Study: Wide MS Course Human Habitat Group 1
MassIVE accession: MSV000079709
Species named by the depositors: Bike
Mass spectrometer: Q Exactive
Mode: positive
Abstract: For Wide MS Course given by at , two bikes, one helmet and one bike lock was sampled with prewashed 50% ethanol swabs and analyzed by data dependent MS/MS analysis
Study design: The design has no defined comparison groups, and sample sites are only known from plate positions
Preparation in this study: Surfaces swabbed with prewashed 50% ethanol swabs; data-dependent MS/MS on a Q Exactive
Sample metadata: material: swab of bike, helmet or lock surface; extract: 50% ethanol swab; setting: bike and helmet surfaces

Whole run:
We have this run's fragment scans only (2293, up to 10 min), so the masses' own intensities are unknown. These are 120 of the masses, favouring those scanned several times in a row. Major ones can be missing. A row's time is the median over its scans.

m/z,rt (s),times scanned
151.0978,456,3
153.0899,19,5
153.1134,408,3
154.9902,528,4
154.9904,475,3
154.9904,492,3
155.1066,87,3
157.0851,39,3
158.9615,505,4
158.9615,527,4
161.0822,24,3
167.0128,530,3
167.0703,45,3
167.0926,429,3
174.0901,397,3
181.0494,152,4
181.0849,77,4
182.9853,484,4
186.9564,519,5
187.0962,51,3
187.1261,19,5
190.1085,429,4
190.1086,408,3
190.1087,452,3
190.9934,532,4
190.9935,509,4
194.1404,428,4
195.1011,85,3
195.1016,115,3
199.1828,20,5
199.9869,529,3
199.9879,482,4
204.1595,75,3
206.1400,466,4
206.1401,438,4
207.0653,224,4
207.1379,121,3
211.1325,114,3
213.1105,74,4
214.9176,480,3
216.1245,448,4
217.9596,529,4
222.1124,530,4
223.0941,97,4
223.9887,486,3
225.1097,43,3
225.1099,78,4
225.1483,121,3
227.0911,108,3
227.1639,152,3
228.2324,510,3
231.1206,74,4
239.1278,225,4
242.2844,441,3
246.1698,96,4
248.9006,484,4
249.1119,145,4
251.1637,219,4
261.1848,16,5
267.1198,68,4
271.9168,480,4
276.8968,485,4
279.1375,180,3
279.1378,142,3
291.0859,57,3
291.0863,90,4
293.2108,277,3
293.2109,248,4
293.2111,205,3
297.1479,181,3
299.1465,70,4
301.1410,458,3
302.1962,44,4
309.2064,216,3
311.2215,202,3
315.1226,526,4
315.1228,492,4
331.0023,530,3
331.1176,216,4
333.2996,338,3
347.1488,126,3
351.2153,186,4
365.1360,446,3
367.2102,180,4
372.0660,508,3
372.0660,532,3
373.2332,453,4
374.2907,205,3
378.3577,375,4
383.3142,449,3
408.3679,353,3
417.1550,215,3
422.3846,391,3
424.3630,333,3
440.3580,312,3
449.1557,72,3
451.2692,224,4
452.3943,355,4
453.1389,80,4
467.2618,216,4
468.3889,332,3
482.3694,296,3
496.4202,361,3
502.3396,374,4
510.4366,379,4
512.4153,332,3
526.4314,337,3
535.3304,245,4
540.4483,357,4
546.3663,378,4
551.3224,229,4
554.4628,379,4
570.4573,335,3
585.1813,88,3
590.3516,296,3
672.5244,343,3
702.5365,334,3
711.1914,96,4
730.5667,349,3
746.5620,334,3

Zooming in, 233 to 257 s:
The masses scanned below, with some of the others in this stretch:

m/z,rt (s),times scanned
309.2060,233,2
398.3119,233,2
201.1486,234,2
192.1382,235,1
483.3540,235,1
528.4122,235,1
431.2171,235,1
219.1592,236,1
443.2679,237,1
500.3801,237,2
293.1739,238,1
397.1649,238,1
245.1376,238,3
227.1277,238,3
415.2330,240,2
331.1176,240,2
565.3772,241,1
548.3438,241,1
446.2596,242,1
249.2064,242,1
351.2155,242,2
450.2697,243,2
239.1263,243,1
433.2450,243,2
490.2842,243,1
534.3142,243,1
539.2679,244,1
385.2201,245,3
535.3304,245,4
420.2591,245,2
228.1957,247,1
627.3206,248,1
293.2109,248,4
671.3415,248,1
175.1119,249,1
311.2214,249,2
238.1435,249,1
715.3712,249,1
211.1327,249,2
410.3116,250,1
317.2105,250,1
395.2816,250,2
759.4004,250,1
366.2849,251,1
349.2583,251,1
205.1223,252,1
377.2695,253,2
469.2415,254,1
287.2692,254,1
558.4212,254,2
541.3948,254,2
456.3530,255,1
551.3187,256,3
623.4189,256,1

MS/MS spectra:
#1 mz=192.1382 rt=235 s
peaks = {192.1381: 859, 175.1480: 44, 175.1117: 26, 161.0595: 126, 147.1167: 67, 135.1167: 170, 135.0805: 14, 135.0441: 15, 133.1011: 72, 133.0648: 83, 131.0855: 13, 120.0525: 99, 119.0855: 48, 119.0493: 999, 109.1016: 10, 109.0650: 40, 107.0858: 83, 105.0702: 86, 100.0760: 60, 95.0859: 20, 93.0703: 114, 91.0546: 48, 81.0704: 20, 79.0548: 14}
Composition C12H18NO+; not identified further.
Fragment ions:
  91.0546: C7H7+ (loss of C5H11NO)
  93.0703: C7H9+ (loss of C5H9NO)
  100.0760: C5H10NO+ (loss of C7H8)
  105.0702: C8H9+ (loss of C4H9NO)
  107.0858: C8H11+ (loss of C4H7NO)
  109.0650: C7H9O+ (loss of C5H9N)
  119.0493: C8H7O+ (loss of C4H11N)
  119.0855: C9H11+ (loss of C3H7NO)
  133.0648: C9H9O+ (loss of C3H9N)
  133.1011: C10H13+ (loss of C2H5NO)
  135.1167: C10H15+ (loss of C2H3NO)
  147.1167: C11H15+ (loss of CH3NO)
  192.1381: precursor

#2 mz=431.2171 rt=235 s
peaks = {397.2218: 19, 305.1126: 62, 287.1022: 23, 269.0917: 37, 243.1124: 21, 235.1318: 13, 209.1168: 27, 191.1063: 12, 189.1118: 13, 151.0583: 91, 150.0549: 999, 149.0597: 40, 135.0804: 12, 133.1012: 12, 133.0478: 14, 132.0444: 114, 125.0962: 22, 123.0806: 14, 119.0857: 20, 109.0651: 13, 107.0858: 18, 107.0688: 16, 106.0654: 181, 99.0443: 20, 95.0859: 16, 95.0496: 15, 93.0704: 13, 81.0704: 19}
Likely formula C23H30N2O6 ([M+H]+, ion C23H31N2O6+).
Fragment ions:
  106.0654: C7H8N+
  132.0444: C8H6NO+
  150.0549: C8H8NO2+
  305.1126: C15H17N2O5+ (loss of C8H14O)
Candidates for C23H30N2O6 [M+H]+, with the chance of each:
  O=C(Nc1ccc(Cc2ccc(NC(=O)OCCCCO)cc2)cc1)OCCCCO (11%)
  CC(C)(CO)OC(=O)Nc1ccc(Cc2ccc(NC(=O)OC(C)(C)CO)cc2)cc1 (in silico) (3%)
  none of these (86%)

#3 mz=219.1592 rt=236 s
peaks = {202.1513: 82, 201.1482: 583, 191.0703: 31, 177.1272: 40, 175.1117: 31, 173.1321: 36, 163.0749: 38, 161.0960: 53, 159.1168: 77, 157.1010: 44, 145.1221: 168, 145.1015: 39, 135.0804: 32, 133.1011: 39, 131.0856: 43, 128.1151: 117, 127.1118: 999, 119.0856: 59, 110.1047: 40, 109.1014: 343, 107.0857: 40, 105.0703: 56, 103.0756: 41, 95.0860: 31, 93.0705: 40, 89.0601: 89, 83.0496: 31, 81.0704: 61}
Likely formula C11H22O4 ([M+H]+, ion C11H23O4+). Likely class: Glycerolipids.
Fragment ions:
  81.0704: C6H9+
  89.0601: C4H9O2+ (loss of C7H14O2)
  103.0756: C5H11O2+ (loss of C6H12O2)
  105.0703: C8H9+
  109.1014: C8H13+
  119.0856: C9H11+
  127.1118: C8H15O+ (loss of C3H8O3)
  131.0856: C10H11+
  145.1221: C8H17O2+ (loss of C3H6O2)
  201.1482: C11H21O3+ (loss of H2O)

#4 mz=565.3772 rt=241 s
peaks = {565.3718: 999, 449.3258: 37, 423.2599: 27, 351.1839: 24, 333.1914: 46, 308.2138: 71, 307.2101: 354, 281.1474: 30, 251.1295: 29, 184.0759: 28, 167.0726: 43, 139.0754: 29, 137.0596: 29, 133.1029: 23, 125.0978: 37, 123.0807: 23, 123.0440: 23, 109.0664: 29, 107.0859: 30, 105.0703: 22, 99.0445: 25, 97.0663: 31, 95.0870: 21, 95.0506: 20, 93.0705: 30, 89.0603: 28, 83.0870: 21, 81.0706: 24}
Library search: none. No formula scored well. By mass alone: 123.0440 C7H7O2+, 107.0859 C8H11+, 105.0703 C8H9+, 99.0445 C5H7O2+, 93.0705 C7H9+, 89.0603 C4H9O2+.

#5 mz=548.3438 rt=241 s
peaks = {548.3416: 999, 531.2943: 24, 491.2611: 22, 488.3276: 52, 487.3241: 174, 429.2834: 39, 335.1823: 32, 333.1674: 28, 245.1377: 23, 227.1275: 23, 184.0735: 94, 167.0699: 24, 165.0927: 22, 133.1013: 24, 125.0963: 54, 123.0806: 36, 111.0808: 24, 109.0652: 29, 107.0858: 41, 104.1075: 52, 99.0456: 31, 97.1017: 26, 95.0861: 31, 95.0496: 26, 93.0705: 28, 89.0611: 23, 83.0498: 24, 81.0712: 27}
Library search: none. No formula scored well. By mass alone: 133.1013 C10H13+, 125.0963 C8H13O+, 111.0808 C7H11O+, 109.0652 C7H9O+, 107.0858 C8H11+, 104.1075 C5H14NO+, 97.1017 C7H13+, 95.0861 C7H11+, 95.0496 C6H7O+, 93.0705 C7H9+, 83.0498 C5H7O+. Often a marker: 104.1075 (choline); isomers are possible.

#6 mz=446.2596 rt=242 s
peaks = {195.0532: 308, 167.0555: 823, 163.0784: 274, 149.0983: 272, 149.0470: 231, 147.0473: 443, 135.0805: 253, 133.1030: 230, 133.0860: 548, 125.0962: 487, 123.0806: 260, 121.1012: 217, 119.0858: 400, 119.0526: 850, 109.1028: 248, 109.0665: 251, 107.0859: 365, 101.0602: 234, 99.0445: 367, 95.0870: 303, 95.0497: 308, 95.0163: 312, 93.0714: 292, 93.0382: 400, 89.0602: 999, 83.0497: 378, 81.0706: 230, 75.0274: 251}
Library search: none. No formula scored well. By mass alone: 135.0805 C9H11O+, 133.0860 C6H13O3+, 125.0962 C8H13O+, 121.1012 C9H13+, 119.0858 C9H11+, 107.0859 C8H11+, 101.0602 C5H9O2+, 99.0445 C5H7O2+, 95.0497 C6H7O+, 89.0602 C4H9O2+, 83.0497 C5H7O+. Often a marker: 133.0860 (polyethylene glycol unit), 89.0602 (polyethylene glycol unit); isomers are possible.

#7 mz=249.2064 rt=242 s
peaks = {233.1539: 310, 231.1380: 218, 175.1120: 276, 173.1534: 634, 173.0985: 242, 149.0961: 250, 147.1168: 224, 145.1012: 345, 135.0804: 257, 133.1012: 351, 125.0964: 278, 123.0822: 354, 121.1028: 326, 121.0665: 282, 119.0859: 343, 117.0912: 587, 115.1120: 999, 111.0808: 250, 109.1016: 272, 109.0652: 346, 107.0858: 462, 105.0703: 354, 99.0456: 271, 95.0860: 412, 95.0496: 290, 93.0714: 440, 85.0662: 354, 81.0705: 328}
Likely formula C13H28O4 ([M+H]+, ion C13H29O4+). Likely class: Organooxygen compounds.
Fragment ions:
  81.0705: C6H9+
  95.0496: C6H7O+
  95.0860: C7H11+
  105.0703: C8H9+
  107.0858: C8H11+
  109.0652: C7H9O+
  109.1016: C8H13+
  111.0808: C7H11O+
  115.1120: C7H15O+ (loss of C6H14O3)
  117.0912: C6H13O2+ (loss of C7H16O2)
  119.0859: C9H11+
  125.0964: C8H13O+
  133.1012: C10H13+
  147.1168: C11H15+
  173.1534: C10H21O2+ (loss of C3H8O2)

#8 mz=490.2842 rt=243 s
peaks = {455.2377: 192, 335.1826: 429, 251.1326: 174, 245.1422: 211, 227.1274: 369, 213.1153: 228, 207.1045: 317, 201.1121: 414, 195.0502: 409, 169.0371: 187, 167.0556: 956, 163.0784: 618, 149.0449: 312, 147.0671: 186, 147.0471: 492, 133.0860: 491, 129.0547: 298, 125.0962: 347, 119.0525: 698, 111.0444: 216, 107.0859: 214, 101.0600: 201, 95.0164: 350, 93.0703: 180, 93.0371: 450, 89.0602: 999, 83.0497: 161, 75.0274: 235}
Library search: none. Formula candidates: C24H44NO7S+, score 0.23. By mass alone: 149.0449 C5H9O5+, 133.0860 C6H13O3+, 129.0547 C6H9O3+, 125.0962 C8H13O+, 111.0444 C6H7O2+, 107.0859 C8H11+, 101.0600 C5H9O2+, 93.0703 C7H9+, 89.0602 C4H9O2+, 83.0497 C5H7O+. Often a marker: 133.0860 (polyethylene glycol unit), 89.0602 (polyethylene glycol unit); isomers are possible.

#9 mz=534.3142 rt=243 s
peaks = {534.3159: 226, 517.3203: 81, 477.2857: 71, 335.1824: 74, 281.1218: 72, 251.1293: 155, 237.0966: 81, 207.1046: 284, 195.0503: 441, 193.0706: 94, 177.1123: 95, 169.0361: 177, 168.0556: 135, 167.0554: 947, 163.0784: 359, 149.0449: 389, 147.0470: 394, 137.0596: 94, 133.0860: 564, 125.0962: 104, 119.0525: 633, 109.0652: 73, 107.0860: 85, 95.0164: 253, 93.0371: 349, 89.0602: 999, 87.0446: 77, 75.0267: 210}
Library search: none. No formula scored well. By mass alone: 168.0556 C10H6N3+, 149.0449 C5H9O5+, 133.0860 C6H13O3+, 125.0962 C8H13O+, 109.0652 C7H9O+, 107.0860 C8H11+, 89.0602 C4H9O2+, 87.0446 C4H7O2+. Often a marker: 133.0860 (polyethylene glycol unit), 89.0602 (polyethylene glycol unit); isomers are possible.

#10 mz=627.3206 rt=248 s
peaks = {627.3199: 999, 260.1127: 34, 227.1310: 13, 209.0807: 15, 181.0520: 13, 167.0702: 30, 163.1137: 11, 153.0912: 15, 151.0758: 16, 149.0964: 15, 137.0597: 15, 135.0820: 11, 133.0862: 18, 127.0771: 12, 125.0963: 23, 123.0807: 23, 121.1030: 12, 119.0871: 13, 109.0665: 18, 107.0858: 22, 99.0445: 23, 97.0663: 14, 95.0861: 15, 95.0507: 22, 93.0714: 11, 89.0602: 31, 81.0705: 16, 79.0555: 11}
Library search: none. No formula scored well. By mass alone: 151.0758 C9H11O2+, 149.0964 C10H13O+, 133.0862 C6H13O3+, 125.0963 C8H13O+, 107.0858 C8H11+, 99.0445 C5H7O2+, 95.0861 C7H11+, 89.0602 C4H9O2+, 81.0705 C6H9+. Often a marker: 133.0862 (polyethylene glycol unit), 89.0602 (polyethylene glycol unit); isomers are possible.

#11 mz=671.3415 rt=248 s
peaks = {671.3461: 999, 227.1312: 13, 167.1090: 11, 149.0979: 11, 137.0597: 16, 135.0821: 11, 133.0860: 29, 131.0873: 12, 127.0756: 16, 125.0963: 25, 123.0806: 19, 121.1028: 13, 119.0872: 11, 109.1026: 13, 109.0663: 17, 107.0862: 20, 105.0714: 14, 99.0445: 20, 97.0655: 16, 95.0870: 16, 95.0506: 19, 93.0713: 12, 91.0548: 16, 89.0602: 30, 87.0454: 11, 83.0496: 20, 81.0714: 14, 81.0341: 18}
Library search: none. No formula scored well. By mass alone: 133.0860 C6H13O3+, 127.0756 C7H11O2+, 125.0963 C8H13O+, 107.0862 C8H11+, 99.0445 C5H7O2+, 97.0655 C6H9O+, 91.0548 C7H7+, 89.0602 C4H9O2+, 83.0496 C5H7O+, 81.0341 C5H5O+. Often a marker: 133.0860 (polyethylene glycol unit), 91.0548 (benzyl or tropylium), 89.0602 (polyethylene glycol unit); isomers are possible.

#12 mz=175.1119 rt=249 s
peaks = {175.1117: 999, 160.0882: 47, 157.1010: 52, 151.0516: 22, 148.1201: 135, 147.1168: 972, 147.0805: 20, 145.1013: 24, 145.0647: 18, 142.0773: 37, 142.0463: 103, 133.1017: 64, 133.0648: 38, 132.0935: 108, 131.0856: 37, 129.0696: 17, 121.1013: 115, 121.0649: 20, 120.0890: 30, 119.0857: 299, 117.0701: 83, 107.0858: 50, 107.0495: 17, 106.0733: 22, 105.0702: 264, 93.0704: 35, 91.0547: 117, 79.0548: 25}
Composition C12H15O+; not identified further.
Fragment ions:
  91.0547: C7H7+ (loss of C5H8O)
  105.0702: C8H9+ (loss of C4H6O)
  107.0858: C8H11+ (loss of C4H4O)
  117.0701: C9H9+ (loss of C3H6O)
  119.0857: C9H11+ (loss of C3H4O)
  121.1013: C9H13+ (loss of C3H2O)
  132.0935: C10H12+•
  133.1017: C10H13+ (loss of C2H2O)
  147.1168: C11H15+ (loss of CO)
  157.1010: C12H13+ (loss of H2O)
  175.1117: precursor

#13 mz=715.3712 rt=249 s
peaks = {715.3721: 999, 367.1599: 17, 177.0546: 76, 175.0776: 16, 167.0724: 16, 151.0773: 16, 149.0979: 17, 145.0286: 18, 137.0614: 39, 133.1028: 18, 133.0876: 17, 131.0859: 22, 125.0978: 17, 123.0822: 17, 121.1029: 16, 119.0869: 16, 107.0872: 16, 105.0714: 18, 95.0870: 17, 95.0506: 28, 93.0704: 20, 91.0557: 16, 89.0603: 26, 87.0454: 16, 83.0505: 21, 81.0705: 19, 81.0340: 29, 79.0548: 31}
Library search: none. No formula scored well. By mass alone: 131.0859 C10H11+, 93.0704 C7H9+, 89.0603 C4H9O2+, 81.0705 C6H9+, 81.0340 C5H5O+, 79.0548 C6H7+. Often a marker: 89.0603 (polyethylene glycol unit); isomers are possible.

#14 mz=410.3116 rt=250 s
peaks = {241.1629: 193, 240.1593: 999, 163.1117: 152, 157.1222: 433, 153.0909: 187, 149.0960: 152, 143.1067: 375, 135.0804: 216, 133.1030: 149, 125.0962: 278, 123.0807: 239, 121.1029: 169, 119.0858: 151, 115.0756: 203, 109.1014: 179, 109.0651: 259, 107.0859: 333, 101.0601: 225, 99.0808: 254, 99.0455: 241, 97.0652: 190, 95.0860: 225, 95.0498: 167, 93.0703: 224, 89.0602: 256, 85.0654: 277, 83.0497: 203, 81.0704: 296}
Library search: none. Formula candidates: C20H44NO7+, score 0.35. By mass alone: 163.1117 C11H15O+, 157.1222 C9H17O2+, 149.0960 C10H13O+, 143.1067 C8H15O2+, 135.0804 C9H11O+, 125.0962 C8H13O+, 119.0858 C9H11+, 115.0756 C6H11O2+, 109.1014 C8H13+, 109.0651 C7H9O+, 107.0859 C8H11+, 101.0601 C5H9O2+, 99.0808 C6H11O+, 97.0652 C6H9O+, 95.0860 C7H11+, 95.0498 C6H7O+, 93.0703 C7H9+, 89.0602 C4H9O2+, 85.0654 C5H9O+, 83.0497 C5H7O+, 81.0704 C6H9+. Often a marker: 89.0602 (polyethylene glycol unit); isomers are possible.

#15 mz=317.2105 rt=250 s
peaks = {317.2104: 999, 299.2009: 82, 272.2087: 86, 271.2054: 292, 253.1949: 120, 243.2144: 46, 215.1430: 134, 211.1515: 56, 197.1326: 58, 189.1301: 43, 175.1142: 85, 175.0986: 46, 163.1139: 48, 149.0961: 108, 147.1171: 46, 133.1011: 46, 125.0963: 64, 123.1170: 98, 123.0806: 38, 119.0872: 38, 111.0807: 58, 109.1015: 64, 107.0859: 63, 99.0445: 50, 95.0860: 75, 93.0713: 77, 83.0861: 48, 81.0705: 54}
Composition C20H29O3+; not identified further.
Fragment ions:
  81.0705: C6H9+
  83.0861: C6H11+
  95.0860: C7H11+
  99.0445: C5H7O2+
  107.0859: C8H11+
  109.1015: C8H13+
  111.0807: C7H11O+
  123.1170: C9H15+ (loss of C11H14O3)
  125.0963: C8H13O+ (loss of C12H16O2)
  133.1011: C10H13+ (loss of C10H16O3)
  147.1171: C11H15+ (loss of C9H14O3)
  149.0961: C10H13O+ (loss of C10H16O2)
  197.1326: C15H17+ (loss of C5H12O3)
  215.1430: C15H19O+ (loss of C5H10O2)
  253.1949: C19H25+ (loss of CH2O2 + H2O)
  271.2054: C19H27O+ (loss of CH2O2)
  299.2009: C20H27O2+ (loss of H2O)
  317.2104: precursor

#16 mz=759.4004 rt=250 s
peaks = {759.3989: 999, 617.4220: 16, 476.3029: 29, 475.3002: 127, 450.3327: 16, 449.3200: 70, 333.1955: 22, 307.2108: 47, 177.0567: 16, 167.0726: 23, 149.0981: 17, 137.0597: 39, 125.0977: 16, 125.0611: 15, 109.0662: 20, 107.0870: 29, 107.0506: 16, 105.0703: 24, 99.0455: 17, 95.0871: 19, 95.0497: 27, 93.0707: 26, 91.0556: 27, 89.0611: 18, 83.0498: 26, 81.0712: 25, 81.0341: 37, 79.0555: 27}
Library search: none. No formula scored well. By mass alone: 105.0703 C8H9+, 95.0497 C6H7O+, 83.0498 C5H7O+, 81.0341 C5H5O+.

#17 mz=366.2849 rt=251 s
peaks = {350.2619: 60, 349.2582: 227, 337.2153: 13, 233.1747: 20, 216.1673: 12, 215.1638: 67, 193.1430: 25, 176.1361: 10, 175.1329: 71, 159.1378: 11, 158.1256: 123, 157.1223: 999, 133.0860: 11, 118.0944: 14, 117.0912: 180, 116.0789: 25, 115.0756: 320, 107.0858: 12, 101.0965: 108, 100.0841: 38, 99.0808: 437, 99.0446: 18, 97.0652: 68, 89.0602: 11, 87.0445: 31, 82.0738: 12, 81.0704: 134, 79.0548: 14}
Likely formula C18H36O6 ([M+NH4]+, ion C18H40NO6+).
Fragment ions:
  81.0704: C6H9+
  97.0652: C6H9O+
  99.0808: C6H11O+
  101.0965: C6H13O+
  115.0756: C6H11O2+
  117.0912: C6H13O2+
  157.1223: C9H17O2+
  175.1329: C9H19O3+ (loss of C9H21NO3)
  349.2582: C18H37O6+ (loss of NH3)
Candidates for C18H36O6 [M+NH4]+, with the chance of each:
  CC1COC(C)COC(C)COC(C)COC(C)COC(C)CO1 (7%)
  1,5,9,13,17,21-hexaoxacyclotetracosane, C1COCCCOCCCOCCCOCCCOCCCOC1 (4%)
  C=CCOCC(C)OCC(C)OCC(C)OCC(C)OCC(C)O (4%)
  none of these (85%)

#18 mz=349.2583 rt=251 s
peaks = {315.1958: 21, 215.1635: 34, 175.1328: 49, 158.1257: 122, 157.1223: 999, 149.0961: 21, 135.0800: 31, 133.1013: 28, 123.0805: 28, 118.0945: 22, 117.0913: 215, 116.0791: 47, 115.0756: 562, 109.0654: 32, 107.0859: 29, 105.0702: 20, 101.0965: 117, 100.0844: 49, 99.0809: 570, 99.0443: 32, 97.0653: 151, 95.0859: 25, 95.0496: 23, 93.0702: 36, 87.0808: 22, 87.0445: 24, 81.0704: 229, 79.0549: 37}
Comes out with scan 17, and the two masses fit one molecule, C18H36O6, as [M+NH4]+ there and [M+H]+ here. So this ion is probably C18H37O6+.
Fragment ions:
  81.0704: C6H9+
  97.0653: C6H9O+
  99.0809: C6H11O+
  101.0965: C6H13O+
  115.0756: C6H11O2+
  117.0913: C6H13O2+
  157.1223: C9H17O2+ (loss of C9H20O4)
  175.1328: C9H19O3+ (loss of C9H18O3)

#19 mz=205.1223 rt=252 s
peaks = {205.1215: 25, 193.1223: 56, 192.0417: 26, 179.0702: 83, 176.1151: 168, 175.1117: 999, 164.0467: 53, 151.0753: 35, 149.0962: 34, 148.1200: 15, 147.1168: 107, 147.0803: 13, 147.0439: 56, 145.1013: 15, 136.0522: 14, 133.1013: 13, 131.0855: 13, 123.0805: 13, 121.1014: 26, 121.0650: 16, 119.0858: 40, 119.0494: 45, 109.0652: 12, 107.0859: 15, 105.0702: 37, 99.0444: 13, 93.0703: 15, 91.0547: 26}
Composition C13H17O2+; not identified further.
Fragment ions:
  119.0494: C8H7O+ (loss of C5H10O)
  119.0858: C9H11+ (loss of C4H6O2)
  147.0439: C9H7O2+ (loss of C4H10)
  147.1168: C11H15+ (loss of C2H2O2)
  175.1117: C12H15O+ (loss of CH2O)
  205.1215: precursor

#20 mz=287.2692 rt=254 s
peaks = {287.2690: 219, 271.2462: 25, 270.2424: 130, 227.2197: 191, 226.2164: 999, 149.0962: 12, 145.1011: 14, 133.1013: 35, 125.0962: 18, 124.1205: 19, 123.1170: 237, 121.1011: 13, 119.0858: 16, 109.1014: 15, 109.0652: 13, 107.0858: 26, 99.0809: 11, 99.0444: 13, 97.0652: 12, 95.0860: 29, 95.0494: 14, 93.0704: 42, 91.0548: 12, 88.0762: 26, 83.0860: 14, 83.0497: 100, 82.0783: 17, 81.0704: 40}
Likely formula C16H34N2O2 ([M+H]+, ion C16H35N2O2+).
Fragment ions:
  81.0704: C6H9+
  83.0497: C5H7O+
  93.0704: C7H9+
  123.1170: C9H15+
  226.2164: C14H28NO+ (loss of C2H7NO)
  270.2424: C16H32NO2+ (loss of NH3)
  287.2690: precursor
Candidates for C16H34N2O2 [M+H]+, with the chance of each:
  N-[2-(2-hydroxyethylamino)ethyl]dodecanamide, CCCCCCCCCCCC(=O)NCCNCCO (24%)
  none of these (76%)

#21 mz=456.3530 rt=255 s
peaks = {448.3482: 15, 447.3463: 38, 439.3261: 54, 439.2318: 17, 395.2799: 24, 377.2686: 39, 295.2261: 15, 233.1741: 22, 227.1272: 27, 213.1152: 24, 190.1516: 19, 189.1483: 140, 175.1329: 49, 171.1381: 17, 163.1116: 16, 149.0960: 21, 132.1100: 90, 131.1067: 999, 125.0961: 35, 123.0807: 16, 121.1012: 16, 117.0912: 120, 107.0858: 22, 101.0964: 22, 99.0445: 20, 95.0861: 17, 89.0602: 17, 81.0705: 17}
Likely formula C22H46O8 ([M+NH4]+, ion C22H50NO8+). Likely class: Organooxygen compounds.
Fragment ions:
  117.0912: C6H13O2+
  131.1067: C7H15O2+
  175.1329: C9H19O3+
  189.1483: C10H21O3+
  439.3261: C22H47O8+ (loss of NH3)
Candidates for C22H46O8 [M+NH4]+, with the chance of each:
  COCC(C)OCC(C)OCC(C)OCC(C)OCC(C)OCC(C)OCC(C)O (23%)
  COC(C)COC(C)COC(C)COC(C)COC(C)COC(C)COC(C)CO (6%)
  CC(O)CCOC(C)COC(C)COC(C)COC(C)COC(C)COC(C)CO (3%)
  none of these (68%)

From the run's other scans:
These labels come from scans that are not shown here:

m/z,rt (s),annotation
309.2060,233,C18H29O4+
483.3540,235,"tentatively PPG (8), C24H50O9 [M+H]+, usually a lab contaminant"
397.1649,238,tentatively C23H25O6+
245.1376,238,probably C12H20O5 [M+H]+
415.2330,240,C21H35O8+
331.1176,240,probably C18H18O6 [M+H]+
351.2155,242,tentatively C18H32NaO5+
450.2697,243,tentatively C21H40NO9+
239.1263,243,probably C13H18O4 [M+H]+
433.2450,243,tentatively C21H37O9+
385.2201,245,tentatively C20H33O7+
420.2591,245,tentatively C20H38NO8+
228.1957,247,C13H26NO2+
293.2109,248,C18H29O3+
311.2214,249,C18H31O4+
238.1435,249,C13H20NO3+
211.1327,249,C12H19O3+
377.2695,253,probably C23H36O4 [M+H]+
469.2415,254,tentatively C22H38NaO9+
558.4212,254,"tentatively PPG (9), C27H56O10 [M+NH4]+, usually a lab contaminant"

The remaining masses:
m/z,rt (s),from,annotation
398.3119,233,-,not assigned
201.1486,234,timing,probably [M+H-H2O]+ of the molecule that gives 219.1592 (C11H22O4)
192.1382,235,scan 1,C12H18NO+
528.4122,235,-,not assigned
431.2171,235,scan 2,probably C23H30N2O6 [M+H]+
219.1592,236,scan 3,probably C11H22O4 [M+H]+
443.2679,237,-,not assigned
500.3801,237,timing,"probably [M+NH4]+ of the molecule that gives 483.3540 (tentatively PPG (8)), usually a lab contaminant"
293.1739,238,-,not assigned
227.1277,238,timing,probably [M+H-H2O]+ of the molecule that gives 245.1376 (C12H20O5)
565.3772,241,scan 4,not assigned
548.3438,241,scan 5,not assigned
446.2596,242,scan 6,not assigned
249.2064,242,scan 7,probably C13H28O4 [M+H]+
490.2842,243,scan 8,not assigned
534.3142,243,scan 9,not assigned
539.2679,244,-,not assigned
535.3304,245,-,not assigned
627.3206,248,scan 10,not assigned
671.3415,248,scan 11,not assigned
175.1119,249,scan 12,C12H15O+
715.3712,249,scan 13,not assigned
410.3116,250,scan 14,not assigned
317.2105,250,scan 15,C20H29O3+
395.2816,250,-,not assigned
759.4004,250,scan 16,not assigned
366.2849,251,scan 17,probably C18H36O6 [M+NH4]+
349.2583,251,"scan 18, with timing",probably [M+H]+ of the molecule that gives 366.2849 (C18H36O6)
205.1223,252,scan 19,C13H17O2+
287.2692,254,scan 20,probably C16H34N2O2 [M+H]+
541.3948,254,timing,"probably [M+H]+ of the molecule that gives 558.4212 (tentatively PPG (9)), usually a lab contaminant"
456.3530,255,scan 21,probably C22H46O8 [M+NH4]+
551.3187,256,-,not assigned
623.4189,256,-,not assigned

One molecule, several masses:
- At 235 s, 2 masses probably come from one molecule, tentatively PPG (8) (C24H50O9), usually a lab contaminant: 483.3540 [M+H]+ and 500.3801 [M+NH4]+.
- At 236 s, 2 masses probably come from one molecule, C11H22O4: 219.1592 [M+H]+ and 201.1486 [M+H-H2O]+.
- At 238 s, 2 masses probably come from one molecule, C12H20O5: 245.1376 [M+H]+ and 227.1277 [M+H-H2O]+.
- At 251 s, 2 masses probably come from one molecule, C18H36O6: 366.2849 [M+NH4]+ and 349.2583 [M+H]+.
- At 254 s, 2 masses probably come from one molecule, tentatively PPG (9) (C27H56O10), usually a lab contaminant: 558.4212 [M+NH4]+ and 541.3948 [M+H]+.